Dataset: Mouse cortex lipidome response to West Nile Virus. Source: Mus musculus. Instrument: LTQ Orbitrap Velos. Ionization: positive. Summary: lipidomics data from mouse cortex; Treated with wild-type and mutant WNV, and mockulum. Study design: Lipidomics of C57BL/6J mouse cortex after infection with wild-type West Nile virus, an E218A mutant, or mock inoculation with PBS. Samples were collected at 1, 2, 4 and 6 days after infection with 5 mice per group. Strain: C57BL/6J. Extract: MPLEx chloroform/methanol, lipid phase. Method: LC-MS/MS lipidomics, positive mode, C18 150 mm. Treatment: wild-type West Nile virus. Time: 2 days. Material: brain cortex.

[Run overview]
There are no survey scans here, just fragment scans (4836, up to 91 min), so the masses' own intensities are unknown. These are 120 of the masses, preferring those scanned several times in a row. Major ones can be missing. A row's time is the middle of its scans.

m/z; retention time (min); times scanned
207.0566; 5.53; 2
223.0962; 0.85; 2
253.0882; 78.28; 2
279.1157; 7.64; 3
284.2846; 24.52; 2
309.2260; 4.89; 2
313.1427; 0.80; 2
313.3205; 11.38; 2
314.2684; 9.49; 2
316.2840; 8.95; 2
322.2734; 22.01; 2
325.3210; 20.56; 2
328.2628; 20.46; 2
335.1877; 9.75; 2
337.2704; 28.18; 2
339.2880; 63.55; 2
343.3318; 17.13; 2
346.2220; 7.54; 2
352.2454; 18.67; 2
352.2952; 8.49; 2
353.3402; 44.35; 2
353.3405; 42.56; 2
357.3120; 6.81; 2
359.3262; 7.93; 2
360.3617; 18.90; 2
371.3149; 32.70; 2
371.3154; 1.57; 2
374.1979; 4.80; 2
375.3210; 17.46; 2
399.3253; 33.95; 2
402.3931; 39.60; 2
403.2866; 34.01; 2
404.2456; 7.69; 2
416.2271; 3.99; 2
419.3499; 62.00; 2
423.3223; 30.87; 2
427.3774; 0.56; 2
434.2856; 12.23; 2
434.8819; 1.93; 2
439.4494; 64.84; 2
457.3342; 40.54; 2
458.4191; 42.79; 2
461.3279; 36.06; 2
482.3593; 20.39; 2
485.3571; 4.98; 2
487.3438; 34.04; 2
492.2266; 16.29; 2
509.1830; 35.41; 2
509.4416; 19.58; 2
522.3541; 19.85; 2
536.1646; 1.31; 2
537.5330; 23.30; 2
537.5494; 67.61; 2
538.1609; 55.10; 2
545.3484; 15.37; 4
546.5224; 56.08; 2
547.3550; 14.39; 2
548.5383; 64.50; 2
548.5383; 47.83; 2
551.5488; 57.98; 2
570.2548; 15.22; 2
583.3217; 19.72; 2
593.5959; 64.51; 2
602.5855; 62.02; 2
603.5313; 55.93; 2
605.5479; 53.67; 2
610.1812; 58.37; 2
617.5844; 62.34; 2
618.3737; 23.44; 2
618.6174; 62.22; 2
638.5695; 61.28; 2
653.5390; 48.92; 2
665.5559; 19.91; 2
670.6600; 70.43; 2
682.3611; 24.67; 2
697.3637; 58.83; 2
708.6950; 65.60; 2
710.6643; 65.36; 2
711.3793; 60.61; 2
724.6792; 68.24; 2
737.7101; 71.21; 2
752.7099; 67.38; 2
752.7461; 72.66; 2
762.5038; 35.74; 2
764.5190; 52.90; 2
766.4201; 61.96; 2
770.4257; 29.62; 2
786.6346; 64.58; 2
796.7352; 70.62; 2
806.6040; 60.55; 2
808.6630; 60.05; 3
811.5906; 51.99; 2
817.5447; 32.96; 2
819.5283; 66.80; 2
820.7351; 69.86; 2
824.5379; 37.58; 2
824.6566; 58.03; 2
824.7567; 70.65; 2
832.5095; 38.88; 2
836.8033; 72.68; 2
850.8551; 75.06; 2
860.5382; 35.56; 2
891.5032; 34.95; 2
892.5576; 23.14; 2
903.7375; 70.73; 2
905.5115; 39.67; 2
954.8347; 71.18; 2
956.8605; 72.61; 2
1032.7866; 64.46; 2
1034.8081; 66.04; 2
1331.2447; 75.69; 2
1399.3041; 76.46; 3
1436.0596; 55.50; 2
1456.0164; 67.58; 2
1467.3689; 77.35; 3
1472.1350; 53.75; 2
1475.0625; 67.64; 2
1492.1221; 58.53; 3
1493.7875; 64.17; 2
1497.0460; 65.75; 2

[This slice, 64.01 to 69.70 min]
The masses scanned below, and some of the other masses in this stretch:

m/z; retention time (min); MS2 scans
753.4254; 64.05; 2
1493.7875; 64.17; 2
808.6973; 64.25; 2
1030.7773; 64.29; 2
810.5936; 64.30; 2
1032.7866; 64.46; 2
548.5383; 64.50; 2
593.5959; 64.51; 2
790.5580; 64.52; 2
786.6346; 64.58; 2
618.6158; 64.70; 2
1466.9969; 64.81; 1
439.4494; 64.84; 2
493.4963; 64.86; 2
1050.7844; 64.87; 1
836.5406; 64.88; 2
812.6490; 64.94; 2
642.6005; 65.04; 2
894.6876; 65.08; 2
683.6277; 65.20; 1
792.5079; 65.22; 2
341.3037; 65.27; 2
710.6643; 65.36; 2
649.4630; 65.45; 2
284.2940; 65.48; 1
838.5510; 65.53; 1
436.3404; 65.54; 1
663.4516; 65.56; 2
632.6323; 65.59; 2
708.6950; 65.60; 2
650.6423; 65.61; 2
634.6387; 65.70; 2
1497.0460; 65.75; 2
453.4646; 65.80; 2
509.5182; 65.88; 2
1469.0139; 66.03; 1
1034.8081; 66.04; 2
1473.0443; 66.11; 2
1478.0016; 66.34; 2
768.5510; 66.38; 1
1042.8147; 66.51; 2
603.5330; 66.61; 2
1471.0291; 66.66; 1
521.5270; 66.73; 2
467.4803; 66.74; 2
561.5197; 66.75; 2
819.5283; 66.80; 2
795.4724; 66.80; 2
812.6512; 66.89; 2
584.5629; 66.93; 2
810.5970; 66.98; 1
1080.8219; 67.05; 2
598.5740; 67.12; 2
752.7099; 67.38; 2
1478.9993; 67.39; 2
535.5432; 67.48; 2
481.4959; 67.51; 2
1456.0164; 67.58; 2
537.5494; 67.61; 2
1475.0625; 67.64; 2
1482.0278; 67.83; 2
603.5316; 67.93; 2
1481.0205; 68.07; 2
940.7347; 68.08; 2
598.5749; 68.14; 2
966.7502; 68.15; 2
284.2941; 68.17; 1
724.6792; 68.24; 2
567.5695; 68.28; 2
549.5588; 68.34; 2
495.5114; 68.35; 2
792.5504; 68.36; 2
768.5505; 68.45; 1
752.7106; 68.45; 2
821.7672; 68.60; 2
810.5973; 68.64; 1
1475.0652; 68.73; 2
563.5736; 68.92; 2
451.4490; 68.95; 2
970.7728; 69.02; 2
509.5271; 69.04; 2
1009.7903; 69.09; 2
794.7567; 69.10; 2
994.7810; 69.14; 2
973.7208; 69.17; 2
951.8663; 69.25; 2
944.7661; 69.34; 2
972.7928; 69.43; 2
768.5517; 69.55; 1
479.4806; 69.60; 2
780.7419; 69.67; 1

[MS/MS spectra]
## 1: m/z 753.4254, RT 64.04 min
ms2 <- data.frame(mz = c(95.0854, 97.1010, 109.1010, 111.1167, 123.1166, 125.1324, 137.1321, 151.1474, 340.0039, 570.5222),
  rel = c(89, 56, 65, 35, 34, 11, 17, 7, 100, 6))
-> Small ions: 151.1474 C11H19+, 137.1321 C10H17+, 125.1324 C9H17+, 123.1166 C9H15+, 111.1167 C8H15+, 109.1010 C8H13+, 97.1010 C7H13+, 95.0854 C7H11+. No formula scored well. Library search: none.

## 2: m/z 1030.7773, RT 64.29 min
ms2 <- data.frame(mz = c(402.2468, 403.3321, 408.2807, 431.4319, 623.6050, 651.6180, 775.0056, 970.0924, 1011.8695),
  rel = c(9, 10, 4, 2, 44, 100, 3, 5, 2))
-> Best ion formula, uncertain: C61H109NO9P+. This scan alone may not settle the call. Estimated probability 0.70.
Assigned peaks:
m/z 403.3321 C23H48O3P+

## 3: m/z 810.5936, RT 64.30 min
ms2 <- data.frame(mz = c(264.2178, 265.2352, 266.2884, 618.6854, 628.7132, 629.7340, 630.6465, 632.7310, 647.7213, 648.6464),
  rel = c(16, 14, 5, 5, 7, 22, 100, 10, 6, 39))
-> The ion is C46H85NO8P+. This scan alone may not settle the call. Much of the strong signal is not assigned to this ion.

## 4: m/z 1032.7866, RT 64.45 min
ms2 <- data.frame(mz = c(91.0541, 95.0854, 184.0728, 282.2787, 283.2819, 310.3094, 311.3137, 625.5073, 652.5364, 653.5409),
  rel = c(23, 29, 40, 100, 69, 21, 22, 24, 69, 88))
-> Best ion formula, uncertain: C61H109NO9P+. What was isolated is the M+2 isotope of that ion. Estimated probability 0.60.

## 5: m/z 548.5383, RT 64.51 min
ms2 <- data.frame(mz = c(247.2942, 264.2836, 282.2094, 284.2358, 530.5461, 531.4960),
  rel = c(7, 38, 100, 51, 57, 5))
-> The ion is C36H70NO2+. This scan alone may not settle the call. Much of the strong signal is not assigned to this ion.

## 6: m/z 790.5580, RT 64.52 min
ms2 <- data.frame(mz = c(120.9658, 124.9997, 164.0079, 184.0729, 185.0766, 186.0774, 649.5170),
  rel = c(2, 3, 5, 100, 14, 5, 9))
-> Tentatively the lipid PS 36:1 (C42H80NO10P, [M+H]+). The call may need more than this one scan. Estimated probability 0.53.
Assigned peaks:
m/z 184.0729 C5H15NO4P+
m/z 649.5170 C36H74O7P+

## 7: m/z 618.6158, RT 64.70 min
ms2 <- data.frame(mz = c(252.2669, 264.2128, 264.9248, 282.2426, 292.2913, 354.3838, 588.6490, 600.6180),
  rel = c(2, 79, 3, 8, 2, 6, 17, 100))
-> The ion is C41H80NO2+. This scan alone may not settle the call. Much of the strong signal is not assigned to this ion.

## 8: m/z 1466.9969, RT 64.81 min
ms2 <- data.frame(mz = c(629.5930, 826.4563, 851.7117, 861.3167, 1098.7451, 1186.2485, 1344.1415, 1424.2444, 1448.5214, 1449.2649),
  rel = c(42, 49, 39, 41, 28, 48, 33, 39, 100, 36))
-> Best ion formula, uncertain: C81H144NO17P2+. What was isolated is the M+2 isotope of that ion.

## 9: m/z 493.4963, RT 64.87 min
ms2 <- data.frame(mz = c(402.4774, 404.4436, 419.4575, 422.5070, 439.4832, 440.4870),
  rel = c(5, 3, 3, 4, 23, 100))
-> Best ion formula, uncertain: C33H65O2+. Another ion of the same compound would help confirm this. Much of the strong signal is not assigned to this ion.

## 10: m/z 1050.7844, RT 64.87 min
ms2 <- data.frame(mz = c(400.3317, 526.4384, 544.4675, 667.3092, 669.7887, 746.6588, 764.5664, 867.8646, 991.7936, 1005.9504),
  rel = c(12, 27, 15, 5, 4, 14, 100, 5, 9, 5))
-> Best ion formula, uncertain: C64H109NO8P+.

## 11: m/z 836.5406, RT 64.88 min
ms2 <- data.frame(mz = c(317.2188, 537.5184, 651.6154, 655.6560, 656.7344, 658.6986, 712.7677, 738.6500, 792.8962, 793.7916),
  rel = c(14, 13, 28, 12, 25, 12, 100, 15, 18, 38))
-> The ion is C46H79NO10P+. This scan alone may not settle the call.

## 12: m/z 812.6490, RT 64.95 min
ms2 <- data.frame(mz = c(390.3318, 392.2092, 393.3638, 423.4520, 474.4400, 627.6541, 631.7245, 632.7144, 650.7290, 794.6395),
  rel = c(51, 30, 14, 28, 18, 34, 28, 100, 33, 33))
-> The ion is C47H91NO7P+. This scan alone may not settle the call.

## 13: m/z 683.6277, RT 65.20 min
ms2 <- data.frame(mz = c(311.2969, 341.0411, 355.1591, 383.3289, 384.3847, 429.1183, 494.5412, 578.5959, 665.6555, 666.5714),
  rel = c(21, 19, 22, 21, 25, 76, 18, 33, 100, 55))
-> Best ion formula, uncertain: C41H83N2O5+. Another ion of the same compound would help confirm this.

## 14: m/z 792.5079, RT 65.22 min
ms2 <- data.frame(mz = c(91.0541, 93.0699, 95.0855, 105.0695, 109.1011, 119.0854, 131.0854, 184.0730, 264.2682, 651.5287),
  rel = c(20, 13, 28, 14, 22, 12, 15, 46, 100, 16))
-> Small ions: 131.0854 C10H11+, 119.0854 C9H11+, 109.1011 C8H13+, 105.0695 C8H9+, 95.0855 C7H11+, 93.0699 C7H9+, 91.0541 C7H7+. Often a marker: 91.0541 (benzyl or tropylium); isomers are possible. No formula scored well. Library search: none.

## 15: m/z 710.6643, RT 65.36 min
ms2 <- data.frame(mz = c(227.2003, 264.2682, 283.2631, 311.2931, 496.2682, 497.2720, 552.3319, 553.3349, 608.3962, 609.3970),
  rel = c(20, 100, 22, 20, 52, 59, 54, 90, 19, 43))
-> Best ion formula, uncertain: C44H88NO5+. Much of the strong signal is not assigned to this ion.

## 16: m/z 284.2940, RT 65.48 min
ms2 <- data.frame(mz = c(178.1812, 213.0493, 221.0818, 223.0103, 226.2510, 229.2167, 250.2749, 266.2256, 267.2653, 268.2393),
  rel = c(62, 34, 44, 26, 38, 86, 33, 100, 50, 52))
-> Best ion formula, uncertain: C18H38NO+.

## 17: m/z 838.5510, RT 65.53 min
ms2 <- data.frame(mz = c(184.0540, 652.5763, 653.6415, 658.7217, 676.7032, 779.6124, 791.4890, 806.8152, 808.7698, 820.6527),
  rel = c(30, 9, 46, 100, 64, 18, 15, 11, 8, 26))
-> Best ion formula, uncertain: C46H79NO10P+. What was isolated is the M+2 isotope of that ion.

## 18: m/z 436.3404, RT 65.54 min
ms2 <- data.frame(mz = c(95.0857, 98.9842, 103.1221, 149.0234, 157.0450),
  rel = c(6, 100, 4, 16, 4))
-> Best ion formula, uncertain: C26H46NO4+. This scan alone may not settle the call. Much of the strong signal is not assigned to this ion.

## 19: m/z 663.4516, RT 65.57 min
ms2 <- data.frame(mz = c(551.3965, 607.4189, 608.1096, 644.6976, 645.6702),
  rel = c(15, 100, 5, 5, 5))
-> The ion is C42H64O4P+. This scan alone may not settle the call. Much of the strong signal is not assigned to this ion.

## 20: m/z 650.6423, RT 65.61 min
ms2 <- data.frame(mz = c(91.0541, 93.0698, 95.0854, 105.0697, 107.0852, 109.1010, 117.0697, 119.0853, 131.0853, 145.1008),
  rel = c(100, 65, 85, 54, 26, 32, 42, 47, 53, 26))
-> Best ion formula, uncertain: C42H84NO3+. Another ion of the same compound would help confirm this. Estimated probability 0.57.
Assigned peaks:
m/z 91.0541 C7H7+
m/z 93.0698 C7H9+
m/z 95.0854 C7H11+
m/z 105.0697 C8H9+
m/z 107.0852 C8H11+
m/z 109.1010 C8H13+
m/z 117.0697 C9H9+
m/z 119.0853 C9H11+
m/z 131.0853 C10H11+
m/z 145.1008 C11H13+

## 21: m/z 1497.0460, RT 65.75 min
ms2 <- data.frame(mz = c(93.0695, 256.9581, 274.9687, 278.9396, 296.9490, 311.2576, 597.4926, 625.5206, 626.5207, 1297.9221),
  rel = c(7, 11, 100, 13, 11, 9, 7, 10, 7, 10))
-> Best ion formula, uncertain: C83H152NO17P2+. Estimated probability 0.74.
Assigned peaks:
m/z 93.0695 C7H9+
m/z 311.2576 C19H35O3+

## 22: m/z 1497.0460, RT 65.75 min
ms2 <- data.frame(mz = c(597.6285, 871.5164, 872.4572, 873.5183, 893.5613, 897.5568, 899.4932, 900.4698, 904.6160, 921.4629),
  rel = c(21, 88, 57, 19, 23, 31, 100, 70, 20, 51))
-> Best ion formula, uncertain: C83H152NO17P2+. This scan alone may not settle the call. Much of the strong signal is not assigned to this ion.

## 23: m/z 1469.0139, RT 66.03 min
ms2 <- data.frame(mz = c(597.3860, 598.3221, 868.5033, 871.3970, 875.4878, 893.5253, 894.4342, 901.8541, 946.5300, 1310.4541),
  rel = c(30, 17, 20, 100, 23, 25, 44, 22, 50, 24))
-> Best ion formula, uncertain: C81H148NO17P2+. This scan alone may not settle the call. Much of the strong signal is not assigned to this ion.

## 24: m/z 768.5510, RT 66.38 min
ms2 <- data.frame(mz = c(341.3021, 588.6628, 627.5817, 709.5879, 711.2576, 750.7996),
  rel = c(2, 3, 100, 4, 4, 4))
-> Best ion formula, uncertain: C43H79NO8P+.

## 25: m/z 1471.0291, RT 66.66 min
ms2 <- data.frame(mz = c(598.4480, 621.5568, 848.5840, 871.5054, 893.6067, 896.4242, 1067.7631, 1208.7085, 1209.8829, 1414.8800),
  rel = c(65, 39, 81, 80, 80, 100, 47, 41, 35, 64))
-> Best ion formula, uncertain: C81H150NO17P2+. Much of the strong signal is not assigned to this ion.

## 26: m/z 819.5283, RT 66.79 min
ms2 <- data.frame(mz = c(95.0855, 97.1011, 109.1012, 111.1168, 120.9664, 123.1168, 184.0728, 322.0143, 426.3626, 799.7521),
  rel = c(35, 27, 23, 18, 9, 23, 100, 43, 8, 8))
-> Small ions: 123.1168 C9H15+, 111.1168 C8H15+, 109.1012 C8H13+, 97.1011 C7H13+, 95.0855 C7H11+. No formula scored well. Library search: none.

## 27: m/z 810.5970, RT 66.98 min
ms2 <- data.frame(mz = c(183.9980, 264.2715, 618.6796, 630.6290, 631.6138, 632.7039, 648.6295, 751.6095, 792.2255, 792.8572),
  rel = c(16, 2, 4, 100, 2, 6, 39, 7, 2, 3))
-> Likely the lipid PC 38:4 (C46H84NO8P, [M+H]+). Estimated probability 0.71.
Assigned peaks:
m/z 648.6295 C42H82NO3+

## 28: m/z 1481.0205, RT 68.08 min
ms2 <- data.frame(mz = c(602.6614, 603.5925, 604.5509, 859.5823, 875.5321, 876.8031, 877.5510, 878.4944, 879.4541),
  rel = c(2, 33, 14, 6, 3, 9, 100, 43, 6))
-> Best ion formula, uncertain: C81H150NaO17P2+. What was isolated is the M+1 isotope of that ion.

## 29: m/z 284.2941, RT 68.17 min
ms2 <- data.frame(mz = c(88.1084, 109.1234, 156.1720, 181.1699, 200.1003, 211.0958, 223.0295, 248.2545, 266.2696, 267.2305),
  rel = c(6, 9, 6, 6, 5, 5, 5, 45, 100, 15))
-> Best ion formula, uncertain: C18H38NO+.

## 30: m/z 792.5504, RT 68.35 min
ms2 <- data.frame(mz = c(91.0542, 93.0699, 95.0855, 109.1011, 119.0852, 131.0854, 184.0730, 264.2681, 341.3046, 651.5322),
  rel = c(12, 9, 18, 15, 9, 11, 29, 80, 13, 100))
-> The ion is C45H79NO8P+. Estimated probability 1.00. Likely class: Glycerophospholipids.
Assigned peaks:
m/z 91.0542 C7H7+
m/z 93.0699 C7H9+
m/z 95.0855 C7H11+
m/z 109.1011 C8H13+
m/z 119.0852 C9H11+
m/z 131.0854 C10H11+
m/z 184.0730 C5H15NO4P+
m/z 264.2681 C18H34N+
m/z 341.3046 C21H41O3+

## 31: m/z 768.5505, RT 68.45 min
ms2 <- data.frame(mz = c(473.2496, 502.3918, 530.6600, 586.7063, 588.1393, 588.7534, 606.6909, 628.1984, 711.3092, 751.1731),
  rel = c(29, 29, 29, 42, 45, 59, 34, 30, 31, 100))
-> Best ion formula, uncertain: C43H79NO8P+.

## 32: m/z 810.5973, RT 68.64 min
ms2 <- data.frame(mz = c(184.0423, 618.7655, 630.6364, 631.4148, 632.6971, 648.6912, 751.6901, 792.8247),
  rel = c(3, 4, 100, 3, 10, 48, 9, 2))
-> Best ion formula, uncertain: C46H85NO8P+.

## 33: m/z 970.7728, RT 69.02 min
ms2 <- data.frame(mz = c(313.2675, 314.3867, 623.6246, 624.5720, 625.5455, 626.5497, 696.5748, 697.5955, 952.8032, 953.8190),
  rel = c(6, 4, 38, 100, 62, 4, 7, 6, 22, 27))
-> Best ion formula, uncertain: C63H102NO6+. What was isolated is the M+2 isotope of that ion.

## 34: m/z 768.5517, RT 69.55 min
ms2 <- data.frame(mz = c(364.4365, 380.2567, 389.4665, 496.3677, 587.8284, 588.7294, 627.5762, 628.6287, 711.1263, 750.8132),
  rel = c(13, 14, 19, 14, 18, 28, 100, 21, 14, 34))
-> Best ion formula, uncertain: C43H79NO8P+.

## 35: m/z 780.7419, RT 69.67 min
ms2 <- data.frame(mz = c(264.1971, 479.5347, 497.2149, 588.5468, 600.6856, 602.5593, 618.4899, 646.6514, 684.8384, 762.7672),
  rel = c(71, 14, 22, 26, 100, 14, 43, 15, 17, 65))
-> Best ion formula, uncertain: C49H98NO5+.

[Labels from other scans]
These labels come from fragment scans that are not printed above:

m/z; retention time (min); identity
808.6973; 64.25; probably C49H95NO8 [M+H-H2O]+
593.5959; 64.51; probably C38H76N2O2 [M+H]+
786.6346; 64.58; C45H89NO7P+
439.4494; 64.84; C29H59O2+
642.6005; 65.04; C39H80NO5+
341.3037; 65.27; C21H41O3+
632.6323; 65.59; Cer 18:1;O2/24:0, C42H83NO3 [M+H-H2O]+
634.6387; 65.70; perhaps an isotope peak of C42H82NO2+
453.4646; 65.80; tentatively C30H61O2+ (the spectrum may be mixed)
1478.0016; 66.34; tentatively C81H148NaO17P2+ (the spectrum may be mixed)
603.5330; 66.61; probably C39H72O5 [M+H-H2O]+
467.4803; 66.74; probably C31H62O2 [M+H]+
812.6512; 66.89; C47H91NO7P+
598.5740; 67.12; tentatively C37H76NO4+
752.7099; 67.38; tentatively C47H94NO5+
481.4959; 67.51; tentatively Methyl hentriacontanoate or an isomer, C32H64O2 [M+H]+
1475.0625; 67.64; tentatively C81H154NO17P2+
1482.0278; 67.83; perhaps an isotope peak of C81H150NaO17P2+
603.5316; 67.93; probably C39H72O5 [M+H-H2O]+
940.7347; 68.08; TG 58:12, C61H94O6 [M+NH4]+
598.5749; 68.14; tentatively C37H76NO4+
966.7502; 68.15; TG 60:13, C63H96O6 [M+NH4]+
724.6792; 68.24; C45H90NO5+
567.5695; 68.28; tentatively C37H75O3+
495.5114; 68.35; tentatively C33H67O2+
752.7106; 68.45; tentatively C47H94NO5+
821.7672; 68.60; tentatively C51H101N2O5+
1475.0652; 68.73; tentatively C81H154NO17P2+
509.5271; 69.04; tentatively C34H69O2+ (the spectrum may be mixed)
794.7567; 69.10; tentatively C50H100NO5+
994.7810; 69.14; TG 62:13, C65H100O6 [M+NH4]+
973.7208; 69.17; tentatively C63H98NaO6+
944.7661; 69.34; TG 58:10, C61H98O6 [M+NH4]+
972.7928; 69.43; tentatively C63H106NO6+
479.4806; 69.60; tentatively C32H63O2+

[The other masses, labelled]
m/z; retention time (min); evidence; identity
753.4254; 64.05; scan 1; no label
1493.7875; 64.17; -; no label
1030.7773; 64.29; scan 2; tentatively C61H109NO9P+
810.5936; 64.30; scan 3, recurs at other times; probably C46H85NO8P+ (the spectrum may be mixed) (perhaps background, or a peak's tail)
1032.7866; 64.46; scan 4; perhaps an isotope peak of C61H109NO9P+
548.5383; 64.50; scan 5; probably C36H70NO2+ (the spectrum may be mixed)
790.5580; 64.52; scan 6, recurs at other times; tentatively PS 36:1, C42H80NO10P [M+H]+ (perhaps background, or a peak's tail)
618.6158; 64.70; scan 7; probably C41H80NO2+ (the spectrum may be mixed)
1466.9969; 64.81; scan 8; perhaps an isotope peak of C81H144NO17P2+
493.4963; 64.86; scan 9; tentatively C33H65O2+ (the spectrum may be mixed)
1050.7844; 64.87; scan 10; tentatively C64H109NO8P+
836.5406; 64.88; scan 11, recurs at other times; probably C46H79NO10P+ (perhaps background, or a peak's tail)
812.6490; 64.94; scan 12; probably C47H91NO7P+
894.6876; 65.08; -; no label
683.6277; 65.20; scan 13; tentatively C41H83N2O5+
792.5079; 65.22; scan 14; no label
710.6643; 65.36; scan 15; tentatively C44H88NO5+ (the spectrum may be mixed)
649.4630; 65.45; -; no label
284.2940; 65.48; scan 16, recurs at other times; tentatively C18H38NO+ (perhaps background, or a peak's tail)
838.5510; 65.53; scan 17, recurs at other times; perhaps an isotope peak of C46H79NO10P+ (perhaps background, or a peak's tail)
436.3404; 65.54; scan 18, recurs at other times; tentatively C26H46NO4+ (the spectrum may be mixed) (perhaps background, or a peak's tail)
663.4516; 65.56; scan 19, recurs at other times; probably C42H64O4P+ (the spectrum may be mixed) (perhaps background, or a peak's tail)
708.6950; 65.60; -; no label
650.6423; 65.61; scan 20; tentatively C42H84NO3+
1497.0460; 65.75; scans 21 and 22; tentatively C83H152NO17P2+
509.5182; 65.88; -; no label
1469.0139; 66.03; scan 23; tentatively C81H148NO17P2+ (the spectrum may be mixed)
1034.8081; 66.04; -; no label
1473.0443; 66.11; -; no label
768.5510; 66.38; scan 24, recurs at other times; tentatively C43H79NO8P+ (perhaps background, or a peak's tail)
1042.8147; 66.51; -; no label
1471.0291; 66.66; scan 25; tentatively C81H150NO17P2+ (the spectrum may be mixed)
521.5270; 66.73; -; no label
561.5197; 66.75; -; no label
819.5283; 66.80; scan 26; no label
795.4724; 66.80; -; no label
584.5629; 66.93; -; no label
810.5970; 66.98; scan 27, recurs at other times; likely PC 38:4, C46H84NO8P [M+H]+ (perhaps background, or a peak's tail)
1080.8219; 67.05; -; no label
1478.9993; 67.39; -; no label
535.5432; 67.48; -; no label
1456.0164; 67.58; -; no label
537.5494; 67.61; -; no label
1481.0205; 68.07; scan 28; perhaps an isotope peak of C81H150NaO17P2+
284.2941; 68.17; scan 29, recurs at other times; tentatively C18H38NO+ (perhaps background, or a peak's tail)
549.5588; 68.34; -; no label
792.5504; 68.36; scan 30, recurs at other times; C45H79NO8P+ (perhaps background, or a peak's tail)
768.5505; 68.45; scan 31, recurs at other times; tentatively C43H79NO8P+ (perhaps background, or a peak's tail)
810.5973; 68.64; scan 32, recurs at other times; tentatively C46H85NO8P+ (perhaps background, or a peak's tail)
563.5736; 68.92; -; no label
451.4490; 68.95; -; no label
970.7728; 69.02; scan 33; perhaps an isotope peak of C63H102NO6+
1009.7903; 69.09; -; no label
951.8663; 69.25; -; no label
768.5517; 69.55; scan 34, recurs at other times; tentatively C43H79NO8P+ (perhaps background, or a peak's tail)
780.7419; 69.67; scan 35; tentatively C49H98NO5+